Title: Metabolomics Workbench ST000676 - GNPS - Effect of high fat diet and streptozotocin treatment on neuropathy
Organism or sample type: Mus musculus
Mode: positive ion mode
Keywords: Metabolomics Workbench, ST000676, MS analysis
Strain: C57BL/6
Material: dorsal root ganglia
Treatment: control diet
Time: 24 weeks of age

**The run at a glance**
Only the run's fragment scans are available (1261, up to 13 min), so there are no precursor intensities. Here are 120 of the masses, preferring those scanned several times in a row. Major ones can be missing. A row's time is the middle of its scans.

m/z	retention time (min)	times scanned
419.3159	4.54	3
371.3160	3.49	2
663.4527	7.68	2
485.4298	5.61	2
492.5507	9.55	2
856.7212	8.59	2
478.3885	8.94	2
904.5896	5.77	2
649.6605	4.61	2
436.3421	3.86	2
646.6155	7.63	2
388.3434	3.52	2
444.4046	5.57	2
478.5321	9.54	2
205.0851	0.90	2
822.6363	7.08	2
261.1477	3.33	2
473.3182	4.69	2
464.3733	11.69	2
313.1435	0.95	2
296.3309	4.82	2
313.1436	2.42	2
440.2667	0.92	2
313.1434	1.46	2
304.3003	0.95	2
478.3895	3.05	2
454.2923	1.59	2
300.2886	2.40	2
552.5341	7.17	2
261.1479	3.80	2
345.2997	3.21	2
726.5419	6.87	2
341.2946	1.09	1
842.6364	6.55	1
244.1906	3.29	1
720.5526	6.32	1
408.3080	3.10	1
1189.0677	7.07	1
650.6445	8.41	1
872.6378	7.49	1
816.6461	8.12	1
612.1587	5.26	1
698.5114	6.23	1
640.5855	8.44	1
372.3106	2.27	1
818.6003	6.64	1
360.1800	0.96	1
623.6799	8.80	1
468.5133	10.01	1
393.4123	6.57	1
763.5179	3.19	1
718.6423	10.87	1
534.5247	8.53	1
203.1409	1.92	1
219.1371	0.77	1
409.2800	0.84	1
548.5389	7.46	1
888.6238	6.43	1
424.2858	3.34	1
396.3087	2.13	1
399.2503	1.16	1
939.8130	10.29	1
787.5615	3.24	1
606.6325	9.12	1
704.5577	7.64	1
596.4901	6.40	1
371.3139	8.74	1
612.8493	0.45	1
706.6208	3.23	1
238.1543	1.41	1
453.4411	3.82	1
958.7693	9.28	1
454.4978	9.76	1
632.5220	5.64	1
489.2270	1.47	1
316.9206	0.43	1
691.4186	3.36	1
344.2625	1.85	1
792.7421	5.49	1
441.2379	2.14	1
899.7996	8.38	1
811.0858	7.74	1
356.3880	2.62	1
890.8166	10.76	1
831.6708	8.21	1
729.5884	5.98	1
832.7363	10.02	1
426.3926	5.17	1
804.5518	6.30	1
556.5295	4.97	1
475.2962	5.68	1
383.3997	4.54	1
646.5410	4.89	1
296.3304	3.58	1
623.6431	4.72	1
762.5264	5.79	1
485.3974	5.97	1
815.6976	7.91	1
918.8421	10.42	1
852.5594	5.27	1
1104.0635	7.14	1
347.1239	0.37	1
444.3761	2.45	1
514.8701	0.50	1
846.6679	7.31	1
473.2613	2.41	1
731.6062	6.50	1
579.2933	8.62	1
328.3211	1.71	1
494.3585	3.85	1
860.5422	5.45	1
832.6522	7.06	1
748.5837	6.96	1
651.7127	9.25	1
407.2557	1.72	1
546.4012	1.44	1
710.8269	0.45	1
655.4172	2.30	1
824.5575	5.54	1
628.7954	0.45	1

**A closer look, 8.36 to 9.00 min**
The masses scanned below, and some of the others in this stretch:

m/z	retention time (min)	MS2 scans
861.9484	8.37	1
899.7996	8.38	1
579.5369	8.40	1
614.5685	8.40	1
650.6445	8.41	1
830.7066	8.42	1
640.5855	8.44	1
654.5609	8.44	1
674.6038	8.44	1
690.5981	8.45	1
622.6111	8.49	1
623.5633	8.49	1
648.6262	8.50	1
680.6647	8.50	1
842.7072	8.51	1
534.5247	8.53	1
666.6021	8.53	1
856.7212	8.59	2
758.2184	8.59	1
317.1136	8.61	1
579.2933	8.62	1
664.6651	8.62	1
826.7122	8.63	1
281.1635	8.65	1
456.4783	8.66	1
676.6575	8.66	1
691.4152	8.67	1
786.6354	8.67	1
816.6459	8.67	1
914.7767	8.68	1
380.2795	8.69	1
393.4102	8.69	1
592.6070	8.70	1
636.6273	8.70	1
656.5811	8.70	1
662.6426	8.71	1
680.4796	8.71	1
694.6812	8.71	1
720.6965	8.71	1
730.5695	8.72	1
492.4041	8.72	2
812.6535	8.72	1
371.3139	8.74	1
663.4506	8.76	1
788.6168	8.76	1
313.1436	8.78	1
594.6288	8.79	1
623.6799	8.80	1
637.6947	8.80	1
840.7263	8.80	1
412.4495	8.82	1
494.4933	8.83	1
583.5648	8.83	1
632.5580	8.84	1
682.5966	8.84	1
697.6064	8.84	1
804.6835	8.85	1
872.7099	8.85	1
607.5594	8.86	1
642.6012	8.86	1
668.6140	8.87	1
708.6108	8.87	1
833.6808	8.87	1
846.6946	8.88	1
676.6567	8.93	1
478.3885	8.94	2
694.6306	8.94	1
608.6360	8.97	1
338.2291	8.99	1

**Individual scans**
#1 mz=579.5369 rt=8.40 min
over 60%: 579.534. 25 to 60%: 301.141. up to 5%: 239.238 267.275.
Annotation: Tentative composition C37H71O4+.

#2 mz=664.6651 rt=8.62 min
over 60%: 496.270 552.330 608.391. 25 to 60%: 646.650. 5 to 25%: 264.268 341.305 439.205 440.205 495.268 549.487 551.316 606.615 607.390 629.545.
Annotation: The ion is C43H86NO3+.

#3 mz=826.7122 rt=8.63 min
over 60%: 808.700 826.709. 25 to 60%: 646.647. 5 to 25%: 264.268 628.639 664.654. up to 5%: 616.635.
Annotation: Likely formula C49H95NO8 ([M+H]+, ion C49H96NO8+).
Fragment ions:
  264.268 C18H34N+
  628.639 C43H82NO+
  646.647 C43H84NO2+
  808.700 C49H94NO7+
  826.709 C49H96NO8+ (precursor)

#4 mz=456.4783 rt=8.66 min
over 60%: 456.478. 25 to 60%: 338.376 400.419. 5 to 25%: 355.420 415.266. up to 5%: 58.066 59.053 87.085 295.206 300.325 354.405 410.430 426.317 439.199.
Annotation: Tentative composition C29H62NO2+. A better scan would help confirm this.

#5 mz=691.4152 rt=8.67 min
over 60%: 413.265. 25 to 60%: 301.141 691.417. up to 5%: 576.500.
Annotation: Tentative composition C40H60NaO8+. A better scan would help confirm this.
Fragment ions:
  301.141 C16H22NaO4+
  413.265 C24H38NaO4+
  691.417 C40H60NaO8+ (precursor)

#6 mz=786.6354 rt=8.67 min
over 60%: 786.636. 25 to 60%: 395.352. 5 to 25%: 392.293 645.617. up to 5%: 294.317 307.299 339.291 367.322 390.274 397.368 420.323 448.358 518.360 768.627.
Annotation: Likely formula C45H88NO7P ([M+H]+, ion C45H89NO7P+).
Fragment ions:
  339.291 C21H39O3+
  367.322 C23H43O3+
  390.274 C20H41NO4P+
  395.352 C25H47O3+
  397.368 C25H49O3+
  518.360 C27H53NO6P+
  645.617 C43H81O3+
  768.627 C45H87NO6P+
  786.636 C45H89NO7P+ (precursor)

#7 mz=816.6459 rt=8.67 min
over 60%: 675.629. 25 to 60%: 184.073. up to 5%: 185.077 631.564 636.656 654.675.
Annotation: Formula only (level 4): ion C46H91NO8P+; adduct uncertain.
Fragment ions:
  184.073 C5H15NO4P+
  675.629 C44H83O4+

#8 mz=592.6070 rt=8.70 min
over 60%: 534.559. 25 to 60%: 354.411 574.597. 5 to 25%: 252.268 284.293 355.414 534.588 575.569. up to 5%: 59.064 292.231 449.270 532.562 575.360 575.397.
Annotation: Reads as inorganic or metal-containing ion. A better scan would help confirm this.

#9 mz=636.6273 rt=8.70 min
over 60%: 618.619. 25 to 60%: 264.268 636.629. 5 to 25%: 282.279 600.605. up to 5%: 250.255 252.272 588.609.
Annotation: [M+H]+ of Cer 18:1;O2/23:0, C41H81NO3 (rule-based lipid annotation).
Fragment ions:
  264.268 C18H34N+
  282.279 C18H36NO+
  600.605 C41H78NO+
  618.619 C41H80NO2+
  636.629 C41H82NO3+ (precursor)

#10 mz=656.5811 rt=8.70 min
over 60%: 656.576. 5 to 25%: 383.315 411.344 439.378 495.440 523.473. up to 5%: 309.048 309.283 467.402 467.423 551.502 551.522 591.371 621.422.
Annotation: [M+NH4]+ of TG 36:0, C39H74O6 (rule-based lipid annotation).
Fragment ions:
  383.315 C23H43O4+
  411.344 C25H47O4+
  439.378 C27H51O4+
  495.440 C31H59O4+
  523.473 C33H63O4+
  551.502 C35H67O4+
  656.576 C39H78NO6+ (precursor)

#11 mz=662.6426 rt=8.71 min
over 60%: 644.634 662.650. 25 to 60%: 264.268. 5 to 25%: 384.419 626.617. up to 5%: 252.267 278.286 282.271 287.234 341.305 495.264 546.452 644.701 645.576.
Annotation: Tentative formulas, best first: C43H84NO3+, score 0.96. If right, neutral C43H83NO3, [M+H]+. Assuming C43H84NO3+: peaks explained: 644.634 C43H82NO2+, 384.419 C25H54NO+, 341.305 C21H41O3+, 264.268 C18H34N+. Precursor loses H2O to 644.634.

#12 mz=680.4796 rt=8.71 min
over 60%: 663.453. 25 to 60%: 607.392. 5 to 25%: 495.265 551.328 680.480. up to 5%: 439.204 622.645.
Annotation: [M+NH4]+ of C42H63O4P; best candidate, uncertain: Tris(2,4-di-tert-butylphenyl)phosphate, CC(C)(C)c1ccc(OP(=O)(Oc2ccc(C(C)(C)C)cc2C(C)(C)C)Oc2ccc(C(C)(C)C)cc2C(C)(C)C)c(C(C)(C)C)c1.
Fragment ions:
  495.265 C30H40O4P+
  551.328 C34H48O4P+
  607.392 C38H56O4P+
  663.453 C42H64O4P+
  680.480 C42H67NO4P+ (precursor)
Structure candidates for C42H63O4P [M+NH4]+, most likely first:
  Tris(2,4-di-tert-butylphenyl)phosphate, CC(C)(C)c1ccc(OP(=O)(Oc2ccc(C(C)(C)C)cc2C(C)(C)C)Oc2ccc(C(C)(C)C)cc2C(C)(C)C)c(C(C)(C)C)c1, p=61%
  tris(3,5-ditert-butylphenyl) phosphate, CC(C)(C)c1cc(OP(=O)(Oc2cc(C(C)(C)C)cc(C(C)(C)C)c2)Oc2cc(C(C)(C)C)cc(C(C)(C)C)c2)cc(C(C)(C)C)c1, p=4%
  not listed, p=35%

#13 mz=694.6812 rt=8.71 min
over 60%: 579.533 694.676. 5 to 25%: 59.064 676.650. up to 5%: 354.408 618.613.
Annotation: Reads as inorganic or metal-containing ion.

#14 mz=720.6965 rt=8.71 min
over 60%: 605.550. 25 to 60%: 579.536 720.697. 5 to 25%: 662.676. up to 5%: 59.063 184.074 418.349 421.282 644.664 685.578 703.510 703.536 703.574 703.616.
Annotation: Tentative formulas, best first: C50H90NO+, score 0.09.

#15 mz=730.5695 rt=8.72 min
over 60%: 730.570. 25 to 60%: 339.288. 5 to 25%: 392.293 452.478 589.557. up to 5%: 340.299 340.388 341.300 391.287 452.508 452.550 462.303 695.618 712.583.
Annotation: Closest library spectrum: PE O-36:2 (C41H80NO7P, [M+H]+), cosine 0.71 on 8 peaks; too weak to name it.

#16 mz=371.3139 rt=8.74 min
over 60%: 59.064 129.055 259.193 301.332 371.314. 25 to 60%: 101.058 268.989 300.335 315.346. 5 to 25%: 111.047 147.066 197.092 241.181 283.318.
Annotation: Tentative composition C22H43O4+.

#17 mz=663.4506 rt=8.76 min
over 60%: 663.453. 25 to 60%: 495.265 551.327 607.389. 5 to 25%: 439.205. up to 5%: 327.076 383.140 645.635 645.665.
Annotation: Comes out with scan 12, and together they fit one molecule, C42H63O4P, as [M+NH4]+ there and [M+H]+ here. Tris(2,4-di-tert-butylphenyl)phosphate, C42H63O4P, [M+H]+, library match (level 2). SMILES CC(C)(C)c1ccc(OP(=O)(Oc2ccc(C(C)(C)C)cc2C(C)(C)C)Oc2ccc(C(C)(C)C)cc2C(C)(C)C)c(C(C)(C)C)c1.
Fragment ions:
  383.140 C22H24O4P+
  439.205 C26H32O4P+
  495.265 C30H40O4P+
  551.327 C34H48O4P+
  607.389 C38H56O4P+
  663.453 C42H64O4P+ (precursor)

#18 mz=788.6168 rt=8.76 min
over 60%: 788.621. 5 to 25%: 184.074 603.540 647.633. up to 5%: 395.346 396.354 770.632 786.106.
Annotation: Lipid: PC 36:1 (C44H86NO8P, [M+H]+).
Fragment ions:
  184.074 C5H15NO4P+
  647.633 C43H83O3+
  788.621 C44H87NO8P+ (precursor)

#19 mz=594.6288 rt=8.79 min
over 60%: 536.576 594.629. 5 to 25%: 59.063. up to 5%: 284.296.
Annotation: Reads as inorganic or metal-containing ion.

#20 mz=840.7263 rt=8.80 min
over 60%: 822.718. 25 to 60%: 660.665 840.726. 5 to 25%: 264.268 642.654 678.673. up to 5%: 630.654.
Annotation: Likely formula C50H97NO8 ([M+H]+, ion C50H98NO8+).
Fragment ions:
  264.268 C18H34N+
  642.654 C44H84NO+
  660.665 C44H86NO2+
  678.673 C44H88NO3+
  822.718 C50H96NO7+
  840.726 C50H98NO8+ (precursor)

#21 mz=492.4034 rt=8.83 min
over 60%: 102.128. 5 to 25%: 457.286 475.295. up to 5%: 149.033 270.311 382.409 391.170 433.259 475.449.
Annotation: Tentative composition C30H54NO4+. A better scan would help confirm this.

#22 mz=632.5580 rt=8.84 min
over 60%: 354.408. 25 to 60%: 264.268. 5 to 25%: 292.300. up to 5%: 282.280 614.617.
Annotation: Tentative formulas, best first: C40H74NO4+, score 0.53. Assuming C40H74NO4+: peaks explained: 354.408 C24H52N+, 292.300 C20H38N+, 264.268 C18H34N+.

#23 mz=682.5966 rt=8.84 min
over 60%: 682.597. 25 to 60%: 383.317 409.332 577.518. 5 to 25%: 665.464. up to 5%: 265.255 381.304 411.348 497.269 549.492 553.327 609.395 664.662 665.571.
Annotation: triacylglycerol; TG 38:1; C41H76O6; [M+NH4]+.
Fragment ions:
  383.317 C23H43O4+
  409.332 C25H45O4+
  411.348 C25H47O4+
  577.518 C37H69O4+
  682.597 C41H80NO6+ (precursor)

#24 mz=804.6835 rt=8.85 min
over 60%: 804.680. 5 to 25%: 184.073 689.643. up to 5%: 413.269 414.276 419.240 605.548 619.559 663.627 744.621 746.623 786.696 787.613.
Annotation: [M+H]+ of PC O-38:0, C46H94NO7P (rule-based lipid annotation).
Fragment ions:
  184.073 C5H15NO4P+
  414.276 C22H41NO4P+
  663.627 C43H83O4+
  689.643 C45H85O4+
  804.680 C46H95NO7P+ (precursor)

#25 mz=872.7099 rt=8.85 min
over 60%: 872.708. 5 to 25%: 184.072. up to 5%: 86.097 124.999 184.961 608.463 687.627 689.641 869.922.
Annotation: PC 42:1, C50H98NO8P, [M+H]+; phosphatidylcholine by its class-specific fragments.
Fragment ions:
  124.999 C2H6O4P+
  608.463 C32H67NO7P+
  687.627 C45H83O4+
  872.708 C50H99NO8P+ (precursor)

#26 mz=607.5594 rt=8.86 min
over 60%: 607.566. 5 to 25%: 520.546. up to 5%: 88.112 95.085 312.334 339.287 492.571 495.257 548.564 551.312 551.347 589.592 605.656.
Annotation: Low-mass fragments fit 95.085 C7H11+, 88.112 C5H14N+.

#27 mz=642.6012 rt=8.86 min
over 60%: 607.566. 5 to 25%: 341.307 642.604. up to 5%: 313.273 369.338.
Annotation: Tentative composition C39H80NO5+.
Fragment ions:
  341.307 C21H41O3+
  607.566 C39H75O4+
  642.604 C39H80NO5+ (precursor)

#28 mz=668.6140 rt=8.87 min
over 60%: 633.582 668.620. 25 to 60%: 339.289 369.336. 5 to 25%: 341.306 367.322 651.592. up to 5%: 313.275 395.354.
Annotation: Level 3: DG 38:1 | C41H78O5 | [M+NH4]+.
Fragment ions:
  339.289 C21H39O3+
  341.306 C21H41O3+
  367.322 C23H43O3+
  369.336 C23H45O3+
  395.354 C25H47O3+
  633.582 C41H77O4+
  651.592 C41H79O5+
  668.620 C41H82NO5+ (precursor)

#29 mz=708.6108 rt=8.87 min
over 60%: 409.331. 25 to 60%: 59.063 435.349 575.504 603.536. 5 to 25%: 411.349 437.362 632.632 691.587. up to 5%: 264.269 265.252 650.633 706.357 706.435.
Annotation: triacylglycerol; TG 40:2; C43H78O6; [M+NH4]+.
Fragment ions:
  409.331 C25H45O4+
  435.349 C27H47O4+
  437.362 C27H49O4+
  575.504 C37H67O4+
  603.536 C39H71O4+
  691.587 C43H79O6+

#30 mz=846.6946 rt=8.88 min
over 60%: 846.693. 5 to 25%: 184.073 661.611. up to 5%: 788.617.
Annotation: Likely formula C48H96NO8P ([M+H]+, ion C48H97NO8P+). Likely class: Glycerophospholipids.
Fragment ions:
  184.073 C5H15NO4P+
  661.611 C43H81O4+
  788.617 C44H87NO8P+
  846.693 C48H97NO8P+ (precursor)

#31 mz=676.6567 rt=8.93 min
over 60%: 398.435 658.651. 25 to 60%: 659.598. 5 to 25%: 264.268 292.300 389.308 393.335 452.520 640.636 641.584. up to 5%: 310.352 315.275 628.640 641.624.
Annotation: Tentative composition C44H86NO3+. Likely class: Sphingolipids.
Fragment ions:
  264.268 C18H34N+
  292.300 C20H38N+
  393.335 C25H45O3+
  398.435 C26H56NO+
  452.520 C31H66N+
  640.636 C44H82NO+
  658.651 C44H84NO2+

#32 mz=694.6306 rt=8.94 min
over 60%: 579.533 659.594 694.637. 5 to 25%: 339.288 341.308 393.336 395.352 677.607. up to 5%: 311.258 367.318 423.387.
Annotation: Level 3: DG 18:1_22:1 | C43H80O5 | [M+NH4]+.
Fragment ions:
  339.288 C21H39O3+
  393.336 C25H45O3+
  395.352 C25H47O3+
  579.533 C37H71O4+
  659.594 C43H79O4+
  677.607 C43H81O5+
  694.637 C43H84NO5+ (precursor)

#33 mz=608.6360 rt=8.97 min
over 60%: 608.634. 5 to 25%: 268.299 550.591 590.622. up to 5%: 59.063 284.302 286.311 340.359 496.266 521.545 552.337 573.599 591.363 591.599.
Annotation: Likely formula C40H81NO2 ([M+H]+, ion C40H82NO2+). Likely class: Fatty Acyls.
Fragment ions:
  268.299 C18H38N+
  286.311 C18H40NO+
  340.359 C22H46NO+
  550.591 C37H76NO+
  573.599 C40H77O+
  590.622 C40H80NO+
  608.634 C40H82NO2+ (precursor)

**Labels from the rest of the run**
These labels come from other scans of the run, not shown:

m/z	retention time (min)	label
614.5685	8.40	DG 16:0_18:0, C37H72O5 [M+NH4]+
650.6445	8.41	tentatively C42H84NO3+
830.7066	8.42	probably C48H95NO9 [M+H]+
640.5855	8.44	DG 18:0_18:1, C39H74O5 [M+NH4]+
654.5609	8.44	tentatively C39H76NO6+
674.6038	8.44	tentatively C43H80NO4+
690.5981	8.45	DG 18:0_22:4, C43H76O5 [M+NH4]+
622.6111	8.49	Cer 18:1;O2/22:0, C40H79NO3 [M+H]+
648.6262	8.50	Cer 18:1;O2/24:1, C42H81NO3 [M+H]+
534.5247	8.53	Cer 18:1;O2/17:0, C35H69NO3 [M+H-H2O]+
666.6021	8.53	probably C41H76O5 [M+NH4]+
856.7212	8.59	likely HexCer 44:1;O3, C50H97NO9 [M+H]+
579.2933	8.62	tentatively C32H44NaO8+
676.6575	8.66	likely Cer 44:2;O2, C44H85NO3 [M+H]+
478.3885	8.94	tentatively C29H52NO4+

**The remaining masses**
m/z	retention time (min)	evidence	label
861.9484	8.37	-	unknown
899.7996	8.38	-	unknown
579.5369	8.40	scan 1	tentatively C37H71O4+
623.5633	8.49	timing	probably [M+H]+ of the molecule that gives 640.5855 (DG 18:0_18:1)
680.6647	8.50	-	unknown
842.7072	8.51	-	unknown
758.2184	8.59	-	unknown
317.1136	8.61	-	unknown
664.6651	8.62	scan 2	probably C43H86NO3+
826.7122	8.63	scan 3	probably C49H95NO8 [M+H]+
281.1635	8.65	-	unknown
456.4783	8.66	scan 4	tentatively C29H62NO2+
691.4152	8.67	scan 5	tentatively C40H60NaO8+
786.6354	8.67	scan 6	probably C45H88NO7P [M+H]+
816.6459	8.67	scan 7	C46H91NO8P+
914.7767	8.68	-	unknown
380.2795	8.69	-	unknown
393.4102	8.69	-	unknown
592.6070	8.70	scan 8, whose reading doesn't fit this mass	unknown
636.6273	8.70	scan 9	Cer 18:1;O2/23:0, C41H81NO3 [M+H]+
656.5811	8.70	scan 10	TG 36:0, C39H74O6 [M+NH4]+
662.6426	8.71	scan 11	unknown
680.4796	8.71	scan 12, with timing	probably [M+NH4]+ of the molecule that gives 663.4506 (putatively Tris(2,4-di-tert-butylphenyl)phosphate), usually a lab contaminant
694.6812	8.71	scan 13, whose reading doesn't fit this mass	unknown
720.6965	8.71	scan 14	unknown
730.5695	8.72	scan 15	unknown
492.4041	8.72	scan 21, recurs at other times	tentatively C30H54NO4+ (perhaps background, or a peak's tail)
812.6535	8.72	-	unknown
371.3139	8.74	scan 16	tentatively C22H43O4+
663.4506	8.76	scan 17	putatively Tris(2,4-di-tert-butylphenyl)phosphate, C42H63O4P [M+H]+, usually a lab contaminant
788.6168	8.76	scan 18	PC 36:1, C44H86NO8P [M+H]+
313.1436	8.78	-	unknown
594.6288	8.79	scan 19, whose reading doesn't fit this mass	unknown
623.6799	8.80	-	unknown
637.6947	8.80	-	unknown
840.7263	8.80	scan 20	probably C50H97NO8 [M+H]+
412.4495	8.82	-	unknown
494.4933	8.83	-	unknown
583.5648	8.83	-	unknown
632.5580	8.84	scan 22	unknown
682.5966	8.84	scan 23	TG 38:1, C41H76O6 [M+NH4]+
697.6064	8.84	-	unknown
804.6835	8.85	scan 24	PC O-38:0, C46H94NO7P [M+H]+
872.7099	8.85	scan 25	PC 42:1, C50H98NO8P [M+H]+
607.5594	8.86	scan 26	unknown
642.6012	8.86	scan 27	tentatively C39H80NO5+
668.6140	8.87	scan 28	DG 38:1, C41H78O5 [M+NH4]+
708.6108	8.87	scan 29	TG 40:2, C43H78O6 [M+NH4]+
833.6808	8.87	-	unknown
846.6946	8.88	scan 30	probably C48H96NO8P [M+H]+
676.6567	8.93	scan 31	tentatively C44H86NO3+
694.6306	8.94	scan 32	DG 18:1_22:1, C43H80O5 [M+NH4]+
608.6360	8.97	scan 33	probably C40H81NO2 [M+H]+
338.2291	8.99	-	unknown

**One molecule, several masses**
- At 8.44 min, 2 masses probably come from one molecule, DG 18:0_18:1 (C39H74O5): 640.5855 [M+NH4]+ and 623.5633 [M+H]+.
- At 8.76 min, 2 masses probably come from one molecule, putatively Tris(2,4-di-tert-butylphenyl)phosphate (C42H63O4P), usually a lab contaminant: 663.4506 [M+H]+ and 680.4796 [M+NH4]+.